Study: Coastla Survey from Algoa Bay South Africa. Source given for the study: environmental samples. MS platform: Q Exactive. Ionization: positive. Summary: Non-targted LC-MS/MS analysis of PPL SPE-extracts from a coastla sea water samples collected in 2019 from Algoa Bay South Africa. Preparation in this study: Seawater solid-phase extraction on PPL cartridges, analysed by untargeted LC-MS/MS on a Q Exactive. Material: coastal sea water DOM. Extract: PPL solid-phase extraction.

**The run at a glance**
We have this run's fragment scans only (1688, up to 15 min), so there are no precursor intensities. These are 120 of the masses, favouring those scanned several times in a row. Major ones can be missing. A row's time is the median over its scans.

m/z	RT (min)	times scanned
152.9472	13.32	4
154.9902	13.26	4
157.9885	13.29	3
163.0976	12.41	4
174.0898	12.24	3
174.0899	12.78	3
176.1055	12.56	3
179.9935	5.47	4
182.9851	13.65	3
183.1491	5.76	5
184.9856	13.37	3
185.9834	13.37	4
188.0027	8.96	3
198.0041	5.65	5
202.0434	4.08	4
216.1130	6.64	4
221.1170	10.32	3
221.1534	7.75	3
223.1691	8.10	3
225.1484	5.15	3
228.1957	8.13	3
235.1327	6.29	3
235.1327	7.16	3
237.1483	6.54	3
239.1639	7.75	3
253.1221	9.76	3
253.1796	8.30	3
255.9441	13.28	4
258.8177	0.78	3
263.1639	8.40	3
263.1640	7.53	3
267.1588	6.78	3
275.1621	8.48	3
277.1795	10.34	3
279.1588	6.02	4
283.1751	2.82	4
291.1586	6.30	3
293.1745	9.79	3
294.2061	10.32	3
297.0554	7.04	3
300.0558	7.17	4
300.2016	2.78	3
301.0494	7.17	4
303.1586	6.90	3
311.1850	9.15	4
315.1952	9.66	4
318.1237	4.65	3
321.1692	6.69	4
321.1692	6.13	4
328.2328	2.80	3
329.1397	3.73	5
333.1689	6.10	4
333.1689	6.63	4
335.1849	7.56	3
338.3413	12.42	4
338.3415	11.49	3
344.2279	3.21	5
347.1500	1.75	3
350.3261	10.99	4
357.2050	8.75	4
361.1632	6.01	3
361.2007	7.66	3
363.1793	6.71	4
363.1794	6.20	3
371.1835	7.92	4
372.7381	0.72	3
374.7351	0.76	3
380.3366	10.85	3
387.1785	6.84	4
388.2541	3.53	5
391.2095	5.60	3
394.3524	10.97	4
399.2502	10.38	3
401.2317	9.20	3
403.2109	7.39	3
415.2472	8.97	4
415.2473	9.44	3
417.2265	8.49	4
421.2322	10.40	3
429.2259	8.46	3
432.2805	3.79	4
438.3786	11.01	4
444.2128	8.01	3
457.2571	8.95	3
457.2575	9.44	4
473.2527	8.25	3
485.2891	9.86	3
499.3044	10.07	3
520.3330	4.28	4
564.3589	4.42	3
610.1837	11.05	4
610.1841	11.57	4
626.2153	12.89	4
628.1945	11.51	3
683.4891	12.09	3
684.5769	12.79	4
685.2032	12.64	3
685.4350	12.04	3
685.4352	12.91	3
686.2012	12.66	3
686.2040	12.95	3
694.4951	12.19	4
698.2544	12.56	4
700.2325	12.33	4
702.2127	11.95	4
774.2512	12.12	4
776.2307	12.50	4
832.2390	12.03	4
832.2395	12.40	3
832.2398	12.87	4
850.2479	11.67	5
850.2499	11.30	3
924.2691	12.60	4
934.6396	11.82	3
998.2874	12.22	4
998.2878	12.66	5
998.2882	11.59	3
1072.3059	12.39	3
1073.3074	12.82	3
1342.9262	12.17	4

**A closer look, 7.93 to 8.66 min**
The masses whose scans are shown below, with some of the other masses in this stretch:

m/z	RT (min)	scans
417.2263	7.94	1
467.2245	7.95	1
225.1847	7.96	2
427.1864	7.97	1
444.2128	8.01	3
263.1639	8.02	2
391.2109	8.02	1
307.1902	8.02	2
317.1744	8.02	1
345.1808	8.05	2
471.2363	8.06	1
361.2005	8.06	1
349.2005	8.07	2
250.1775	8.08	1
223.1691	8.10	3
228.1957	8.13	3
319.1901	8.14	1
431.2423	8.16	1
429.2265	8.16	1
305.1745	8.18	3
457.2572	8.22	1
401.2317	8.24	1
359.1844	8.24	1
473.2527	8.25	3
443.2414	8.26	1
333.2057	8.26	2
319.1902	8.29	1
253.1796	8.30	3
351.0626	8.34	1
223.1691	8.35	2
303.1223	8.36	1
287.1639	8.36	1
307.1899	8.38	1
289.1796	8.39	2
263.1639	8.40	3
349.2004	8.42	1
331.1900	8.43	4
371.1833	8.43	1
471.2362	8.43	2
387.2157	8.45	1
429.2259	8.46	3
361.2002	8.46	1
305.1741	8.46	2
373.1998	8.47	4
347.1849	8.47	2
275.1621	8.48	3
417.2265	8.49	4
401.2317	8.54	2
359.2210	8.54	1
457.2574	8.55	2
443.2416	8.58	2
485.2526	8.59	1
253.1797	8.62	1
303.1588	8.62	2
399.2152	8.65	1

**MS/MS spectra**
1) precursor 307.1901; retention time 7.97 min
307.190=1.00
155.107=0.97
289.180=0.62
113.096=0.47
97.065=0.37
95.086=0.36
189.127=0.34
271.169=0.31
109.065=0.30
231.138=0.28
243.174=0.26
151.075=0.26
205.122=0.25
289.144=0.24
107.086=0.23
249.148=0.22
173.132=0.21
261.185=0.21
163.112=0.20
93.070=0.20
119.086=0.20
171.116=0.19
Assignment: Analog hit: artemisinin | CC1CCC2C(C)C(=O)OC3OC4(C)CCC1C32OO4 | [M+H-H2O]+ | delta +42.0470 | +C3H6. Ion formula C18H27O4+. The formula is firmer than the structure.
Peak formulas, by exact mass:
  m/z 93.070 C7H9+
  m/z 95.086 C7H11+
  m/z 97.065 C6H9O+
  m/z 107.086 C8H11+
  m/z 109.065 C7H9O+ (C11H18O3 lost)
  m/z 113.096 C7H13O+ (C11H14O3 lost)
  m/z 119.086 C9H11+ (C9H16O4 lost)
  m/z 151.075 C9H11O2+ (C9H16O2 lost)
  m/z 163.112 C11H15O+ (C7H12O3 lost)
  m/z 173.132 C13H17+ (C5H10O4 lost)
  m/z 189.127 C13H17O+ (C5H10O3 lost)
  m/z 205.122 C13H17O2+ (C5H10O2 lost)
  m/z 231.138 C15H19O2+ (C3H8O2 lost)
  m/z 243.174 C17H23O+ (CH2O2 + H2O lost)
  m/z 261.185 C17H25O2+ (CH2O2 lost)
  m/z 271.169 C18H23O2+ (2 H2O lost)
  m/z 289.180 C18H25O3+ (H2O lost)
  m/z 307.190 precursor

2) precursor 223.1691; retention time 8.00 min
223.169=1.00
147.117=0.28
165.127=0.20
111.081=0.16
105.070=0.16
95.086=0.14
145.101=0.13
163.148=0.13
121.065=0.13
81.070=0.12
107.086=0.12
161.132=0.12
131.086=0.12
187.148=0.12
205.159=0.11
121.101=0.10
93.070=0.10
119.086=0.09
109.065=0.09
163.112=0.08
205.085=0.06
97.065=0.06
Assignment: C14H23O2+; most likely C14H22O2 as [M+H]+. No structure assigned. Estimated probability 0.93.
Peak formulas, by exact mass:
  m/z 81.070 C6H9+ (C8H14O2 lost)
  m/z 93.070 C7H9+ (C7H14O2 lost)
  m/z 95.086 C7H11+ (C7H12O2 lost)
  m/z 97.065 C6H9O+ (C8H14O lost)
  m/z 105.070 C8H9+ (C6H14O2 lost)
  m/z 107.086 C8H11+ (C6H12O2 lost)
  m/z 109.065 C7H9O+ (C7H14O lost)
  m/z 111.081 C7H11O+ (C7H12O lost)
  m/z 119.086 C9H11+ (C5H12O2 lost)
  m/z 121.065 C8H9O+ (C6H14O lost)
  m/z 121.101 C9H13+ (C5H10O2 lost)
  m/z 147.117 C11H15+ (C3H8O2 lost)
  m/z 161.132 C12H17+ (C2H6O2 lost)
  m/z 163.112 C11H15O+ (C3H8O lost)
  m/z 163.148 C12H19+ (C2H4O2 lost)
  m/z 165.127 C11H17O+ (C3H6O lost)
  m/z 187.148 C14H19+ (2 H2O lost)
  m/z 205.159 C14H21O+ (H2O lost)
  m/z 223.169 precursor

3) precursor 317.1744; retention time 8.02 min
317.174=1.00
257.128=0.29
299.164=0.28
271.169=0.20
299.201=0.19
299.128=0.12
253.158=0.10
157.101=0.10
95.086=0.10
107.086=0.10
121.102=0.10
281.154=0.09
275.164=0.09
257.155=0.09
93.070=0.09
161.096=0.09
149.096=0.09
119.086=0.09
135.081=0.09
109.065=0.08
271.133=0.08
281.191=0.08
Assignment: Ion formula C19H25O4+; adduct and structure open. Estimated probability 0.99.
Peak formulas, by exact mass:
  m/z 93.070 C7H9+
  m/z 95.086 C7H11+
  m/z 107.086 C8H11+
  m/z 109.065 C7H9O+
  m/z 119.086 C9H11+ (C10H14O4 lost)
  m/z 121.102 C9H13+ (C10H12O4 lost)
  m/z 149.096 C10H13O+ (C9H12O3 lost)
  m/z 157.101 C12H13+ (C7H12O4 lost)
  m/z 161.096 C11H13O+ (C8H12O3 lost)
  m/z 257.155 C17H21O2+ (C2H4O2 lost)
  m/z 271.133 C17H19O3+ (C2H6O lost)
  m/z 271.169 C18H23O2+ (CH2O2 lost)
  m/z 275.164 C17H23O3+ (C2H2O lost)
  m/z 281.154 C19H21O2+ (2 H2O lost)
  m/z 299.164 C19H23O3+ (H2O lost)
  m/z 317.174 precursor

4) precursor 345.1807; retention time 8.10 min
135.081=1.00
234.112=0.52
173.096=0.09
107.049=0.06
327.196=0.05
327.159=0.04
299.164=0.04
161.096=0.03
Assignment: Ion formula C19H25N2O4+; adduct and structure open. Estimated probability 0.97.
Peak formulas, by exact mass:
  m/z 107.049 C7H7O+
  m/z 173.096 C12H13O+ (C7H12N2O3 lost)
  m/z 234.112 C13H16NO3+ (C6H9NO lost)

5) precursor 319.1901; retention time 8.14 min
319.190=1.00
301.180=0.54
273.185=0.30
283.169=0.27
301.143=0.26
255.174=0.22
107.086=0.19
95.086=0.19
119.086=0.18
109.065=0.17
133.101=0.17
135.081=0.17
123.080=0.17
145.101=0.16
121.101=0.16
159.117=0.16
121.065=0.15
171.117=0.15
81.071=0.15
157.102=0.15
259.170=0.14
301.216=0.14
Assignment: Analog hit: parthenolide | C=C1C(=O)OC2C1CCC(C)=CCCC1(C)OC21 | [M+H]+ | delta +70.0419 | +C4H6O. Likely C19H26O4, observed as [M+H]+. The formula is firmer than the structure.
Peak formulas, by exact mass:
  m/z 81.071 C6H9+
  m/z 95.086 C7H11+
  m/z 107.086 C8H11+
  m/z 109.065 C7H9O+
  m/z 119.086 C9H11+
  m/z 121.065 C8H9O+ (C11H18O3 lost)
  m/z 121.101 C9H13+ (C10H14O4 lost)
  m/z 123.080 C8H11O+ (C11H16O3 lost)
  m/z 157.102 C12H13+ (C7H14O4 lost)
  m/z 159.117 C12H15+ (C7H12O4 lost)
  m/z 171.117 C13H15+ (C6H12O4 lost)
  m/z 255.174 C18H23O+ (CH2O2 + H2O lost)
  m/z 259.170 C17H23O2+ (C2H4O2 lost)
  m/z 273.185 C18H25O2+ (CH2O2 lost)
  m/z 283.169 C19H23O2+ (2 H2O lost)
  m/z 301.180 C19H25O3+ (H2O lost)
  m/z 319.190 precursor

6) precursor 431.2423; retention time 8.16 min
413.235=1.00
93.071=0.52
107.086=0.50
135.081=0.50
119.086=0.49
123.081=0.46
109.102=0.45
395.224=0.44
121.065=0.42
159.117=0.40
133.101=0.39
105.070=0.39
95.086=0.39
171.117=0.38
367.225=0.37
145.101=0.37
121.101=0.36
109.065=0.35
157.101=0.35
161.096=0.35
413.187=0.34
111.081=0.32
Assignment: C25H35O6+; most likely C25H34O6 as [M+H]+. No structure assigned. Estimated probability 0.72.
Peak formulas, by exact mass:
  m/z 93.071 C7H9+
  m/z 95.086 C7H11+
  m/z 105.070 C8H9+
  m/z 107.086 C8H11+
  m/z 109.065 C7H9O+
  m/z 109.102 C8H13+
  m/z 111.081 C7H11O+
  m/z 119.086 C9H11+
  m/z 121.065 C8H9O+
  m/z 121.101 C9H13+
  m/z 123.081 C8H11O+
  m/z 157.101 C12H13+
  m/z 159.117 C12H15+
  m/z 161.096 C11H13O+
  m/z 171.117 C13H15+
  m/z 395.224 C25H31O4+ (2 H2O lost)
  m/z 413.235 C25H33O5+ (H2O lost)

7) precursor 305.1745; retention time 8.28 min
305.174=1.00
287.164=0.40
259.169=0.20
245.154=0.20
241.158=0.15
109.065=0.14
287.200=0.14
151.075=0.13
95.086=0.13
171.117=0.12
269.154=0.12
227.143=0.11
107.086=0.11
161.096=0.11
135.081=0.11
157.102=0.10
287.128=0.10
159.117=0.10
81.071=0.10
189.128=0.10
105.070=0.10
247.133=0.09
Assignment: Ion formula C18H25O4+; adduct and structure open. Estimated probability 1.00.
Peak formulas, by exact mass:
  m/z 81.071 C6H9+
  m/z 95.086 C7H11+
  m/z 105.070 C8H9+
  m/z 107.086 C8H11+ (C10H14O4 lost)
  m/z 109.065 C7H9O+ (C11H16O3 lost)
  m/z 151.075 C9H11O2+ (C9H14O2 lost)
  m/z 157.102 C12H13+ (C6H12O4 lost)
  m/z 159.117 C12H15+ (C6H10O4 lost)
  m/z 161.096 C11H13O+ (C7H12O3 lost)
  m/z 171.117 C13H15+ (C5H10O4 lost)
  m/z 189.128 C13H17O+ (C5H8O3 lost)
  m/z 227.143 C16H19O+ (C2H6O3 lost)
  m/z 245.154 C16H21O2+ (C2H4O2 lost)
  m/z 247.133 C15H19O3+ (C3H6O lost)
  m/z 259.169 C17H23O2+ (CH2O2 lost)
  m/z 269.154 C18H21O2+ (2 H2O lost)
  m/z 287.164 C18H23O3+ (H2O lost)
  m/z 305.174 precursor

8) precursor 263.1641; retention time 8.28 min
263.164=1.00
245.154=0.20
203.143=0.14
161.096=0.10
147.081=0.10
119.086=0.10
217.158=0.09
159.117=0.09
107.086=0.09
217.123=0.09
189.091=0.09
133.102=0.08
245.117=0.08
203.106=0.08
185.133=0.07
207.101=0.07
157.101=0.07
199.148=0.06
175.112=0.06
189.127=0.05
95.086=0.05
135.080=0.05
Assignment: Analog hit: artemisinin | CC1CCC2C(C)C(=O)OC3OC4(C)CCC1C32OO4 | [M+H-H2O]+ | delta -1.9793 | +CH2 -O. That gives C16H23O3+. Treat the relationship as a lead only.
Peak formulas, by exact mass:
  m/z 95.086 C7H11+ (C9H12O3 lost)
  m/z 107.086 C8H11+ (C8H12O3 lost)
  m/z 119.086 C9H11+ (C7H12O3 lost)
  m/z 147.081 C10H11O+ (C6H12O2 lost)
  m/z 157.101 C12H13+ (C4H10O3 lost)
  m/z 159.117 C12H15+ (C4H8O3 lost)
  m/z 161.096 C11H13O+ (C5H10O2 lost)
  m/z 175.112 C12H15O+ (C4H8O2 lost)
  m/z 185.133 C14H17+ (C2H6O3 lost)
  m/z 189.091 C12H13O2+ (C4H10O lost)
  m/z 189.127 C13H17O+ (C3H6O2 lost)
  m/z 199.148 C15H19+ (CH2O2 + H2O lost)
  m/z 203.143 C14H19O+ (C2H4O2 lost)
  m/z 207.101 C12H15O3+ (C4H8 lost)
  m/z 217.158 C15H21O+ (CH2O2 lost)
  m/z 245.154 C16H21O2+ (H2O lost)
  m/z 263.164 precursor

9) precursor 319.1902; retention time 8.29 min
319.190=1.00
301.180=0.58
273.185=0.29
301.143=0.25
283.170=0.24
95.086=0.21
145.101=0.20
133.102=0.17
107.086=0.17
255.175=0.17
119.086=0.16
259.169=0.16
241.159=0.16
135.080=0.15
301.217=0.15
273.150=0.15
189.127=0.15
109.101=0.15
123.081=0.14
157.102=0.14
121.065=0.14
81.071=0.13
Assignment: Ion formula C19H27O4+; adduct and structure open. Estimated probability 1.00.
Peak formulas, by exact mass:
  m/z 81.071 C6H9+
  m/z 95.086 C7H11+
  m/z 107.086 C8H11+
  m/z 109.101 C8H13+
  m/z 119.086 C9H11+
  m/z 121.065 C8H9O+ (C11H18O3 lost)
  m/z 123.081 C8H11O+ (C11H16O3 lost)
  m/z 157.102 C12H13+ (C7H14O4 lost)
  m/z 189.127 C13H17O+ (C6H10O3 lost)
  m/z 241.159 C17H21O+ (C2H6O3 lost)
  m/z 255.175 C18H23O+ (CH2O2 + H2O lost)
  m/z 259.169 C17H23O2+ (C2H4O2 lost)
  m/z 273.150 C17H21O3+ (C2H6O lost)
  m/z 273.185 C18H25O2+ (CH2O2 lost)
  m/z 283.170 C19H23O2+ (2 H2O lost)
  m/z 301.180 C19H25O3+ (H2O lost)
  m/z 319.190 precursor

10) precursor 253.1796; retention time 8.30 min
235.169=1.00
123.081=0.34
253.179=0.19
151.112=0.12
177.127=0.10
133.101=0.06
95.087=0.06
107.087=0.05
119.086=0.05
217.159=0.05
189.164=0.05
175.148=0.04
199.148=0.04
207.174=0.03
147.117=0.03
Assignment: C15H25O3+; most likely C15H24O3 as [M+H]+. No structure assigned. Estimated probability 0.94.
Peak formulas, by exact mass:
  m/z 119.086 C9H11+ (C6H14O3 lost)
  m/z 123.081 C8H11O+ (C7H14O2 lost)
  m/z 151.112 C10H15O+ (C5H10O2 lost)
  m/z 175.148 C13H19+ (C2H6O3 lost)
  m/z 177.127 C12H17O+ (C3H8O2 lost)
  m/z 189.164 C14H21+ (CH2O2 + H2O lost)
  m/z 199.148 C15H19+ (3 H2O lost)
  m/z 217.159 C15H21O+ (2 H2O lost)
  m/z 235.169 C15H23O2+ (H2O lost)
  m/z 253.179 precursor
Chance of each structure for C15H24O3 [M+H]+:
  9-(3,5-dimethylfuran-2-yl)-nonanoic acid, Cc1cc(C)c(CCCCCCCCC(=O)O)o1 (8%)
  3-Methyl-5-propyl-2-furanheptanoic acid, CCCc1cc(C)c(CCCCCCC(=O)O)o1 (4%)
  none of these (88%)

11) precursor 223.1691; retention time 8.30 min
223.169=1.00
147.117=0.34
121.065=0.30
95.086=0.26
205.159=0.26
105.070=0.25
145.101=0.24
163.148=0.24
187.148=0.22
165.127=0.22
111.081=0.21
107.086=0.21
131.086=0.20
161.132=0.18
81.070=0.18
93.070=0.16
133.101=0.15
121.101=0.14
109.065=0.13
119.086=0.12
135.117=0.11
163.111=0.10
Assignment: C14H23O2+; most likely C14H22O2 as [M+H]+. No structure assigned. Estimated probability 0.74.
Peak formulas, by exact mass:
  m/z 81.070 C6H9+ (C8H14O2 lost)
  m/z 93.070 C7H9+ (C7H14O2 lost)
  m/z 95.086 C7H11+ (C7H12O2 lost)
  m/z 105.070 C8H9+ (C6H14O2 lost)
  m/z 107.086 C8H11+ (C6H12O2 lost)
  m/z 109.065 C7H9O+ (C7H14O lost)
  m/z 111.081 C7H11O+ (C7H12O lost)
  m/z 119.086 C9H11+ (C5H12O2 lost)
  m/z 121.065 C8H9O+ (C6H14O lost)
  m/z 121.101 C9H13+ (C5H10O2 lost)
  m/z 135.117 C10H15+ (C4H8O2 lost)
  m/z 147.117 C11H15+ (C3H8O2 lost)
  m/z 161.132 C12H17+ (C2H6O2 lost)
  m/z 163.111 C11H15O+ (C3H8O lost)
  m/z 163.148 C12H19+ (C2H4O2 lost)
  m/z 165.127 C11H17O+ (C3H6O lost)
  m/z 187.148 C14H19+ (2 H2O lost)
  m/z 205.159 C14H21O+ (H2O lost)
  m/z 223.169 precursor

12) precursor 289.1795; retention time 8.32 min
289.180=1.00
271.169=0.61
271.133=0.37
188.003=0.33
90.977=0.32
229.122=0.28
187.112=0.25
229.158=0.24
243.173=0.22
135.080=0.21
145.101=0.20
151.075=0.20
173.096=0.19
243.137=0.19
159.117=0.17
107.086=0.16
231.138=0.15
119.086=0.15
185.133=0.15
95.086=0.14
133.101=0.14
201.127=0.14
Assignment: Ion formula C18H25O3+; adduct and structure open. Estimated probability 1.00.
Peak formulas, by exact mass:
  m/z 95.086 C7H11+ (C11H14O3 lost)
  m/z 107.086 C8H11+ (C10H14O3 lost)
  m/z 119.086 C9H11+ (C9H14O3 lost)
  m/z 151.075 C9H11O2+ (C9H14O lost)
  m/z 159.117 C12H15+ (C6H10O3 lost)
  m/z 173.096 C12H13O+ (C6H12O2 lost)
  m/z 185.133 C14H17+ (C4H8O3 lost)
  m/z 187.112 C13H15O+ (C5H10O2 lost)
  m/z 201.127 C14H17O+ (C4H8O2 lost)
  m/z 231.138 C15H19O2+ (C3H6O lost)
  m/z 271.169 C18H23O2+ (H2O lost)
  m/z 289.180 precursor

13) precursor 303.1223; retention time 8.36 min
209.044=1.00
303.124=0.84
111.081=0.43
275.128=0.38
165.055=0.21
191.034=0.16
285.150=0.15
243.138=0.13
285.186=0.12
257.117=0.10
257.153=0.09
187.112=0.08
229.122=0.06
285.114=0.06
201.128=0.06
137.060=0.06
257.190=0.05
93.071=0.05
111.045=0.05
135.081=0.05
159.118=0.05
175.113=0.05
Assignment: Ion formula C17H19O5+; adduct and structure open. Estimated probability 0.99.
Peak formulas, by exact mass:
  m/z 93.071 C7H9+
  m/z 111.045 C6H7O2+ (C11H12O3 lost)
  m/z 111.081 C7H11O+ (C10H8O4 lost)
  m/z 137.060 C8H9O2+ (C9H10O3 lost)
  m/z 159.118 C12H15+ (C5H4O5 lost)
  m/z 165.055 C9H9O3+ (C8H10O2 lost)
  m/z 175.113 C12H15O+ (C5H4O4 lost)
  m/z 187.112 C13H15O+ (C4H4O4 lost)
  m/z 191.034 C10H7O4+ (C7H12O lost)
  m/z 201.128 C14H17O+ (C3H2O4 lost)
  m/z 209.044 C10H9O5+ (C7H10 lost)
  m/z 229.122 C15H17O2+ (C2H2O3 lost)
  m/z 257.117 C16H17O3+ (CH2O2 lost)
  m/z 275.128 C16H19O4+ (CO lost)
  m/z 285.114 C17H17O4+ (H2O lost)
  m/z 303.124 precursor

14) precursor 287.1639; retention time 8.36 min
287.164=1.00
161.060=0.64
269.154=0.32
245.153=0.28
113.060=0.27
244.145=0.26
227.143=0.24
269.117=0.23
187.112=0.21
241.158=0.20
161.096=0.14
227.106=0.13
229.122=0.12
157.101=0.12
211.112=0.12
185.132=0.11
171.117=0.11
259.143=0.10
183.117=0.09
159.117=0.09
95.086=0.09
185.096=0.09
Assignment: Ion formula C18H23O3+; adduct and structure open. Estimated probability 1.00.
Peak formulas, by exact mass:
  m/z 95.086 C7H11+ (C11H12O3 lost)
  m/z 113.060 C6H9O2+ (C12H14O lost)
  m/z 157.101 C12H13+ (C6H10O3 lost)
  m/z 159.117 C12H15+ (C6H8O3 lost)
  m/z 161.060 C10H9O2+ (C8H14O lost)
  m/z 161.096 C11H13O+ (C7H10O2 lost)
  m/z 171.117 C13H15+ (C5H8O3 lost)
  m/z 183.117 C14H15+ (C4H8O3 lost)
  m/z 185.096 C13H13O+ (C5H10O2 lost)
  m/z 185.132 C14H17+ (C4H6O3 lost)
  m/z 187.112 C13H15O+ (C5H8O2 lost)
  m/z 211.112 C15H15O+ (C3H8O2 lost)
  m/z 227.143 C16H19O+ (C2H4O2 lost)
  m/z 269.154 C18H21O2+ (H2O lost)
  m/z 287.164 precursor

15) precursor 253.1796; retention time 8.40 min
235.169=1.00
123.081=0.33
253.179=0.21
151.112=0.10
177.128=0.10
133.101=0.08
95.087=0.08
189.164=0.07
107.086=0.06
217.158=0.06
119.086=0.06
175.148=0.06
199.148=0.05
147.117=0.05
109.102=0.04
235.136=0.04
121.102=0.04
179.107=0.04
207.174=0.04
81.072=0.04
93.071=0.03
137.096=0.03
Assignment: C15H25O3+; most likely C15H24O3 as [M+H]+. No structure assigned. Estimated probability 0.95.
Peak formulas, by exact mass:
  m/z 107.086 C8H11+ (C7H14O3 lost)
  m/z 109.102 C8H13+ (C7H12O3 lost)
  m/z 119.086 C9H11+ (C6H14O3 lost)
  m/z 121.102 C9H13+ (C6H12O3 lost)
  m/z 123.081 C8H11O+ (C7H14O2 lost)
  m/z 147.117 C11H15+ (C4H10O3 lost)
  m/z 151.112 C10H15O+ (C5H10O2 lost)
  m/z 175.148 C13H19+ (C2H6O3 lost)
  m/z 177.128 C12H17O+ (C3H8O2 lost)
  m/z 189.164 C14H21+ (CH2O2 + H2O lost)
  m/z 199.148 C15H19+ (3 H2O lost)
  m/z 217.158 C15H21O+ (2 H2O lost)
  m/z 235.169 C15H23O2+ (H2O lost)
  m/z 253.179 precursor
Chance of each structure for C15H24O3 [M+H]+:
  9-(3,5-dimethylfuran-2-yl)-nonanoic acid, Cc1cc(C)c(CCCCCCCCC(=O)O)o1 (8%)
  3-Methyl-5-propyl-2-furanheptanoic acid, CCCc1cc(C)c(CCCCCCC(=O)O)o1 (4%)
  none of these (88%)

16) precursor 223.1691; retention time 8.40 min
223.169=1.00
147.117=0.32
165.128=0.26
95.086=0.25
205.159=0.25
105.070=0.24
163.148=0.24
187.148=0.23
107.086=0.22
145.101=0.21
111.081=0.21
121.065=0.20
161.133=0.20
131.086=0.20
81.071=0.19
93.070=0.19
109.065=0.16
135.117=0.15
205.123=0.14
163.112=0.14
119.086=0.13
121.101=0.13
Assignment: Ion formula C14H23O2+; adduct and structure open. Estimated probability 1.00.
Peak formulas, by exact mass:
  m/z 81.071 C6H9+ (C8H14O2 lost)
  m/z 93.070 C7H9+ (C7H14O2 lost)
  m/z 95.086 C7H11+ (C7H12O2 lost)
  m/z 105.070 C8H9+ (C6H14O2 lost)
  m/z 107.086 C8H11+ (C6H12O2 lost)
  m/z 109.065 C7H9O+ (C7H14O lost)
  m/z 111.081 C7H11O+ (C7H12O lost)
  m/z 119.086 C9H11+ (C5H12O2 lost)
  m/z 121.065 C8H9O+ (C6H14O lost)
  m/z 121.101 C9H13+ (C5H10O2 lost)
  m/z 135.117 C10H15+ (C4H8O2 lost)
  m/z 147.117 C11H15+ (C3H8O2 lost)
  m/z 161.133 C12H17+ (C2H6O2 lost)
  m/z 163.112 C11H15O+ (C3H8O lost)
  m/z 163.148 C12H19+ (C2H4O2 lost)
  m/z 165.128 C11H17O+ (C3H6O lost)
  m/z 187.148 C14H19+ (2 H2O lost)
  m/z 205.159 C14H21O+ (H2O lost)
  m/z 223.169 precursor

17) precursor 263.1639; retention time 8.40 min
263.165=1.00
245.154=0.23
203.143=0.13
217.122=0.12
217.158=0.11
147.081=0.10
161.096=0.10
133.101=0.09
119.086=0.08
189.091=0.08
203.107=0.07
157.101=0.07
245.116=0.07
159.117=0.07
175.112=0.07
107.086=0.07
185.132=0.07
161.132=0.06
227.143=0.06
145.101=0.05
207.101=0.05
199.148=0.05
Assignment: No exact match. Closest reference: artemisinin, CC1CCC2C(C)C(=O)OC3OC4(C)CCC1C32OO4 ([M+H-H2O]+ 265.1434), shifted by -1.9793 (+CH2 -O). That gives C16H23O3+. The link is tentative.
Peak formulas, by exact mass:
  m/z 107.086 C8H11+ (C8H12O3 lost)
  m/z 119.086 C9H11+ (C7H12O3 lost)
  m/z 147.081 C10H11O+ (C6H12O2 lost)
  m/z 157.101 C12H13+ (C4H10O3 lost)
  m/z 159.117 C12H15+ (C4H8O3 lost)
  m/z 161.096 C11H13O+ (C5H10O2 lost)
  m/z 161.132 C12H17+ (C4H6O3 lost)
  m/z 175.112 C12H15O+ (C4H8O2 lost)
  m/z 185.132 C14H17+ (C2H6O3 lost)
  m/z 189.091 C12H13O2+ (C4H10O lost)
  m/z 203.143 C14H19O+ (C2H4O2 lost)
  m/z 207.101 C12H15O3+ (C4H8 lost)
  m/z 245.154 C16H21O2+ (H2O lost)
  m/z 263.165 precursor

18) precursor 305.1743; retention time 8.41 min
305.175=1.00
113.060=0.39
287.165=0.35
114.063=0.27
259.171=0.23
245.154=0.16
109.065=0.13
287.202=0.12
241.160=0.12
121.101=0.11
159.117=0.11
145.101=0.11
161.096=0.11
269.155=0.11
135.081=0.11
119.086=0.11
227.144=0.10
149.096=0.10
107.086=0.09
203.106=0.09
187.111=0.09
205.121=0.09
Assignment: Ion formula C18H25O4+; adduct and structure open. Estimated probability 0.99.
Peak formulas, by exact mass:
  m/z 107.086 C8H11+ (C10H14O4 lost)
  m/z 109.065 C7H9O+ (C11H16O3 lost)
  m/z 113.060 C6H9O2+ (C12H16O2 lost)
  m/z 119.086 C9H11+ (C9H14O4 lost)
  m/z 121.101 C9H13+ (C9H12O4 lost)
  m/z 149.096 C10H13O+ (C8H12O3 lost)
  m/z 159.117 C12H15+ (C6H10O4 lost)
  m/z 161.096 C11H13O+ (C7H12O3 lost)
  m/z 187.111 C13H15O+ (C5H10O3 lost)
  m/z 203.106 C13H15O2+ (C5H10O2 lost)
  m/z 227.144 C16H19O+ (C2H6O3 lost)
  m/z 241.160 C17H21O+ (CH2O2 + H2O lost)
  m/z 245.154 C16H21O2+ (C2H4O2 lost)
  m/z 259.171 C17H23O2+ (CH2O2 lost)
  m/z 269.155 C18H21O2+ (2 H2O lost)
  m/z 287.165 C18H23O3+ (H2O lost)
  m/z 305.175 precursor

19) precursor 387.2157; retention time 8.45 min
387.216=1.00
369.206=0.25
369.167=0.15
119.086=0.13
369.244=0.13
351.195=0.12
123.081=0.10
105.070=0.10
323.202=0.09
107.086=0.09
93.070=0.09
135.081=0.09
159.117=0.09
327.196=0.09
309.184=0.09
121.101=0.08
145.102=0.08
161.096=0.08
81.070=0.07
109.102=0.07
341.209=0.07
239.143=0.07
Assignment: Ion formula C23H31O5+; adduct and structure open. Estimated probability 0.99.
Peak formulas, by exact mass:
  m/z 81.070 C6H9+
  m/z 93.070 C7H9+
  m/z 105.070 C8H9+
  m/z 107.086 C8H11+
  m/z 109.102 C8H13+
  m/z 119.086 C9H11+
  m/z 121.101 C9H13+
  m/z 123.081 C8H11O+
  m/z 159.117 C12H15+
  m/z 161.096 C11H13O+
  m/z 323.202 C22H27O2+ (CH2O2 + H2O lost)
  m/z 327.196 C21H27O3+ (C2H4O2 lost)
  m/z 369.206 C23H29O4+ (H2O lost)
  m/z 387.216 precursor
Chance of each structure:
  CC1(C)C(=O)C(O)CC2C1=CC(O)C1C2(C)C(=O)CC2(C)C(C=O)C(O)CC12C as [M+H-H2O]+ (11%)
  CC1(C)C(=O)C(O)CC2C1=CCC1C2(C)C(=O)CC2(C)C(C=O)C(=O)CC12C as [M+H]+ (in silico) (4%)
  none of these (85%)

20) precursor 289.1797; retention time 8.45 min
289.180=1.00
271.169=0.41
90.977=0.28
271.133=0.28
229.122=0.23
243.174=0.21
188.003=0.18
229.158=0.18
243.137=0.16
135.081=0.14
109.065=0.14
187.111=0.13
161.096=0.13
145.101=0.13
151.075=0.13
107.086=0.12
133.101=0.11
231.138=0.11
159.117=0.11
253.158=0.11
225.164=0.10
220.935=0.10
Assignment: Ion formula C18H25O3+; adduct and structure open. Estimated probability 0.98.
Peak formulas, by exact mass:
  m/z 107.086 C8H11+ (C10H14O3 lost)
  m/z 109.065 C7H9O+ (C11H16O2 lost)
  m/z 151.075 C9H11O2+ (C9H14O lost)
  m/z 159.117 C12H15+ (C6H10O3 lost)
  m/z 161.096 C11H13O+ (C7H12O2 lost)
  m/z 225.164 C17H21+ (CH2O2 + H2O lost)
  m/z 229.122 C15H17O2+ (C3H8O lost)
  m/z 229.158 C16H21O+ (C2H4O2 lost)
  m/z 231.138 C15H19O2+ (C3H6O lost)
  m/z 243.174 C17H23O+ (CH2O2 lost)
  m/z 271.169 C18H23O2+ (H2O lost)
  m/z 289.180 precursor

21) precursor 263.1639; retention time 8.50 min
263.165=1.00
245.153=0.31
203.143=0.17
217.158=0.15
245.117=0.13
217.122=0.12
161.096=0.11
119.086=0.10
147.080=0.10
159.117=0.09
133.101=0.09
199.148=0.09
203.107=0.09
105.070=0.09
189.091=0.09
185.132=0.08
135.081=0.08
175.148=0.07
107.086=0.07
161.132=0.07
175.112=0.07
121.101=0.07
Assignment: Ion formula C16H23O3+; adduct and structure open. Estimated probability 1.00.
Peak formulas, by exact mass:
  m/z 105.070 C8H9+ (C8H14O3 lost)
  m/z 107.086 C8H11+ (C8H12O3 lost)
  m/z 119.086 C9H11+ (C7H12O3 lost)
  m/z 121.101 C9H13+ (C7H10O3 lost)
  m/z 147.080 C10H11O+ (C6H12O2 lost)
  m/z 159.117 C12H15+ (C4H8O3 lost)
  m/z 161.096 C11H13O+ (C5H10O2 lost)
  m/z 161.132 C12H17+ (C4H6O3 lost)
  m/z 175.112 C12H15O+ (C4H8O2 lost)
  m/z 185.132 C14H17+ (C2H6O3 lost)
  m/z 189.091 C12H13O2+ (C4H10O lost)
  m/z 199.148 C15H19+ (CH2O2 + H2O lost)
  m/z 203.107 C13H15O2+ (C3H8O lost)
  m/z 203.143 C14H19O+ (C2H4O2 lost)
  m/z 217.122 C14H17O2+ (C2H6O lost)
  m/z 245.153 C16H21O2+ (H2O lost)
  m/z 263.165 precursor

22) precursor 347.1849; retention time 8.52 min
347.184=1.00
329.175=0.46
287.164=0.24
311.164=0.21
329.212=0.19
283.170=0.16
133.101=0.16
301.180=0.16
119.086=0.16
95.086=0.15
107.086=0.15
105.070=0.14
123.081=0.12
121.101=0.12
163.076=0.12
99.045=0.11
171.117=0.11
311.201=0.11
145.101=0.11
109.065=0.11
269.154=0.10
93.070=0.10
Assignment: Neutral losses: H2O to 329.175, 2 H2O to 311.164, CH2O2 to 301.180, CH2O2 + H2O to 283.170. By mass alone: 171.117 C13H15+, 123.081 C8H11O+, 121.101 C9H13+, 119.086 C9H11+, 109.065 C7H9O+, 107.086 C8H11+, 105.070 C8H9+, 99.045 C5H7O2+, 95.086 C7H11+, 93.070 C7H9+. No formula scored well. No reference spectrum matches.

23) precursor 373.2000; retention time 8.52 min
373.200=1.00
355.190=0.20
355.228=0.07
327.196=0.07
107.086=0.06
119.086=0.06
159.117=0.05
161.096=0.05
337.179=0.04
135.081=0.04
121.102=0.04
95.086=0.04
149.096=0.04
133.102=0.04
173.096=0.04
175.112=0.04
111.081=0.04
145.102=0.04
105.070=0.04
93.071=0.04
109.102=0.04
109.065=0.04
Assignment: Ion formula C22H29O5+; adduct and structure open. A better scan would help confirm this. Estimated probability 0.97.
Peak formulas, by exact mass:
  m/z 93.071 C7H9+
  m/z 95.086 C7H11+
  m/z 105.070 C8H9+
  m/z 107.086 C8H11+
  m/z 109.065 C7H9O+
  m/z 109.102 C8H13+
  m/z 111.081 C7H11O+
  m/z 119.086 C9H11+
  m/z 121.102 C9H13+
  m/z 149.096 C10H13O+
  m/z 159.117 C12H15+
  m/z 161.096 C11H13O+
  m/z 173.096 C12H13O+
  m/z 175.112 C12H15O+ (C10H14O4 lost)
  m/z 327.196 C21H27O3+ (CH2O2 lost)
  m/z 355.190 C22H27O4+ (H2O lost)
  m/z 373.200 precursor

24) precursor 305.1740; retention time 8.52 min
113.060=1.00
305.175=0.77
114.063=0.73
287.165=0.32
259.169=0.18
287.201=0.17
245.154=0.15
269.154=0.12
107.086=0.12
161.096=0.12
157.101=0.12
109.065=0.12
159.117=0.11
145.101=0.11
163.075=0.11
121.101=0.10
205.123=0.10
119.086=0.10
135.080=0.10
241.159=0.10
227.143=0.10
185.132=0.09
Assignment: Ion formula C18H25O4+; adduct and structure open. Estimated probability 0.99.
Peak formulas, by exact mass:
  m/z 107.086 C8H11+ (C10H14O4 lost)
  m/z 109.065 C7H9O+ (C11H16O3 lost)
  m/z 113.060 C6H9O2+ (C12H16O2 lost)
  m/z 119.086 C9H11+ (C9H14O4 lost)
  m/z 121.101 C9H13+ (C9H12O4 lost)
  m/z 157.101 C12H13+ (C6H12O4 lost)
  m/z 159.117 C12H15+ (C6H10O4 lost)
  m/z 161.096 C11H13O+ (C7H12O3 lost)
  m/z 185.132 C14H17+ (C4H8O4 lost)
  m/z 205.123 C13H17O2+ (C5H8O2 lost)
  m/z 227.143 C16H19O+ (C2H6O3 lost)
  m/z 241.159 C17H21O+ (CH2O2 + H2O lost)
  m/z 245.154 C16H21O2+ (C2H4O2 lost)
  m/z 259.169 C17H23O2+ (CH2O2 lost)
  m/z 269.154 C18H21O2+ (2 H2O lost)
  m/z 287.165 C18H23O3+ (H2O lost)
  m/z 305.175 precursor

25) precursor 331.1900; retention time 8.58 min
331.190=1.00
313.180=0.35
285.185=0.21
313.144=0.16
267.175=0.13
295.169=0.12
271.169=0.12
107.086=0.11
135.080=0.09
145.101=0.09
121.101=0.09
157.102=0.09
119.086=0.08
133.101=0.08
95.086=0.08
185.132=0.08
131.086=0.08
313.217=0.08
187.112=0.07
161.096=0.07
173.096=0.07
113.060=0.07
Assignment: Ion formula C20H27O4+; adduct and structure open. Estimated probability 1.00.
Peak formulas, by exact mass:
  m/z 95.086 C7H11+
  m/z 107.086 C8H11+
  m/z 113.060 C6H9O2+
  m/z 119.086 C9H11+
  m/z 121.101 C9H13+
  m/z 131.086 C10H11+
  m/z 157.102 C12H13+ (C8H14O4 lost)
  m/z 161.096 C11H13O+ (C9H14O3 lost)
  m/z 173.096 C12H13O+ (C8H14O3 lost)
  m/z 185.132 C14H17+ (C6H10O4 lost)
  m/z 187.112 C13H15O+ (C7H12O3 lost)
  m/z 267.175 C19H23O+ (CH2O2 + H2O lost)
  m/z 285.185 C19H25O2+ (CH2O2 lost)
  m/z 295.169 C20H23O2+ (2 H2O lost)
  m/z 313.180 C20H25O3+ (H2O lost)
  m/z 331.190 precursor

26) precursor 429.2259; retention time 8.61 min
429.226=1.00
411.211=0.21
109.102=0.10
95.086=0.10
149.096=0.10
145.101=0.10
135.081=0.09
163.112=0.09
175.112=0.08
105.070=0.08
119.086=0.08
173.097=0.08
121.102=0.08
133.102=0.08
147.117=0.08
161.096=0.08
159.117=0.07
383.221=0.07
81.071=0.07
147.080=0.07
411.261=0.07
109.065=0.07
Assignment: Neutral losses: CH2O2 to 383.221. By mass alone: 163.112 C11H15O+, 159.117 C12H15+, 149.096 C10H13O+, 147.117 C11H15+, 121.102 C9H13+, 119.086 C9H11+, 109.102 C8H13+, 109.065 C7H9O+, 105.070 C8H9+, 95.086 C7H11+, 81.071 C6H9+. No formula scored well. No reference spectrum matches.

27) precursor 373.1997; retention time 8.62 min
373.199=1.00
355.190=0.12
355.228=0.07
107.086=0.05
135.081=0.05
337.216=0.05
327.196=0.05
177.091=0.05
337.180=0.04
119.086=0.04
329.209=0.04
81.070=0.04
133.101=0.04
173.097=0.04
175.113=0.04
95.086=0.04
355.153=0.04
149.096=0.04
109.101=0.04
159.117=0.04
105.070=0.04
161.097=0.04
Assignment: Neutral losses: H2O to 355.190, 2 H2O to 337.180, CH2O2 to 327.196. By mass alone: 159.117 C12H15+, 149.096 C10H13O+, 119.086 C9H11+, 109.101 C8H13+, 107.086 C8H11+, 105.070 C8H9+, 95.086 C7H11+, 81.070 C6H9+. No formula scored well. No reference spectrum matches.

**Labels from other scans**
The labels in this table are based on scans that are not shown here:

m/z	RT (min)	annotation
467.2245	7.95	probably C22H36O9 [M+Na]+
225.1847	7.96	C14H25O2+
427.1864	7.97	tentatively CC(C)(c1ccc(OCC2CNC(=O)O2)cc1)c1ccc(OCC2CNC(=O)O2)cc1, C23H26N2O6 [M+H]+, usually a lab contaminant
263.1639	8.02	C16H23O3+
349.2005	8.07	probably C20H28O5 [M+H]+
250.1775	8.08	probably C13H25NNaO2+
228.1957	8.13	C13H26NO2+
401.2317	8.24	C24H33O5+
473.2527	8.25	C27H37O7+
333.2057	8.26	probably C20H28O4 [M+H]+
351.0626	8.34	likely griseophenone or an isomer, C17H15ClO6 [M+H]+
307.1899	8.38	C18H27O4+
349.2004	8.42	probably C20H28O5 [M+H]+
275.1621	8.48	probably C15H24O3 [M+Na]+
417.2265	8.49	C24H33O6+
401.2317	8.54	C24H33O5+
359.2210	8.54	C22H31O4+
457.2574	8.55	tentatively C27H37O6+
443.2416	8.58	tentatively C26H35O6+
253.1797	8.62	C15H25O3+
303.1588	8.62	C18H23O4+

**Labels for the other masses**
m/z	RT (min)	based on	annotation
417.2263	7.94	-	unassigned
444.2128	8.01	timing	probably [M+NH4]+ of the molecule that gives 427.1864 (C23H26N2O6), usually a lab contaminant
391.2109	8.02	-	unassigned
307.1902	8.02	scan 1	C18H27O4+
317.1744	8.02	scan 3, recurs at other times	C19H25O4+ (perhaps background, or a peak's tail)
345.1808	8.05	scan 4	C19H25N2O4+
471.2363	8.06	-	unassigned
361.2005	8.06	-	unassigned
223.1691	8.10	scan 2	probably C14H22O2 [M+H]+
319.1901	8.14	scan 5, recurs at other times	probably C19H26O4 [M+H]+ (perhaps background, or a peak's tail)
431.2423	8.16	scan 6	probably C25H34O6 [M+H]+
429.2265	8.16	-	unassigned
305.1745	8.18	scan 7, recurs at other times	C18H25O4+ (perhaps background, or a peak's tail)
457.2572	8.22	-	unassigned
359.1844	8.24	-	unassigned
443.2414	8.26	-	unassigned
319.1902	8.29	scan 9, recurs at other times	C19H27O4+ (perhaps background, or a peak's tail)
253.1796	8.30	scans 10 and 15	probably C15H24O3 [M+H]+
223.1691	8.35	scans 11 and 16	probably C14H22O2 [M+H]+
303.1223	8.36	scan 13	C17H19O5+
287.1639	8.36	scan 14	C18H23O3+
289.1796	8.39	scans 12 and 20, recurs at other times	C18H25O3+ (perhaps background, or a peak's tail)
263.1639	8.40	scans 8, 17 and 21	C16H23O3+
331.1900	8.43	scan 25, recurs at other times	C20H27O4+ (perhaps background, or a peak's tail)
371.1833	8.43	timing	probably [M+Na]+ of the molecule that gives 349.2004 (C20H28O5)
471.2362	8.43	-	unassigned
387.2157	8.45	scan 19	C23H31O5+
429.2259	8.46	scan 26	unassigned
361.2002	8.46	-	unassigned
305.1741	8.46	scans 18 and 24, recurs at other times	C18H25O4+ (perhaps background, or a peak's tail)
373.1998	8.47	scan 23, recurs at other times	probably C22H29O5+ (perhaps background, or a peak's tail)
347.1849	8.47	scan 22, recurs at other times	unassigned (perhaps background, or a peak's tail)
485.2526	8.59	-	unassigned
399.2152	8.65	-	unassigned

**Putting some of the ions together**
- At 7.97 min, 2 masses probably come from one molecule, tentatively CC(C)(c1ccc(OCC2CNC(=O)O2)cc1)c1ccc(OCC2CNC(=O)O2)cc1 (C23H26N2O6), usually a lab contaminant: 427.1864 [M+H]+ and 444.2128 [M+NH4]+.
- At 8.42 min, 2 masses probably come from one molecule, C20H28O5: 349.2004 [M+H]+ and 371.1833 [M+Na]+.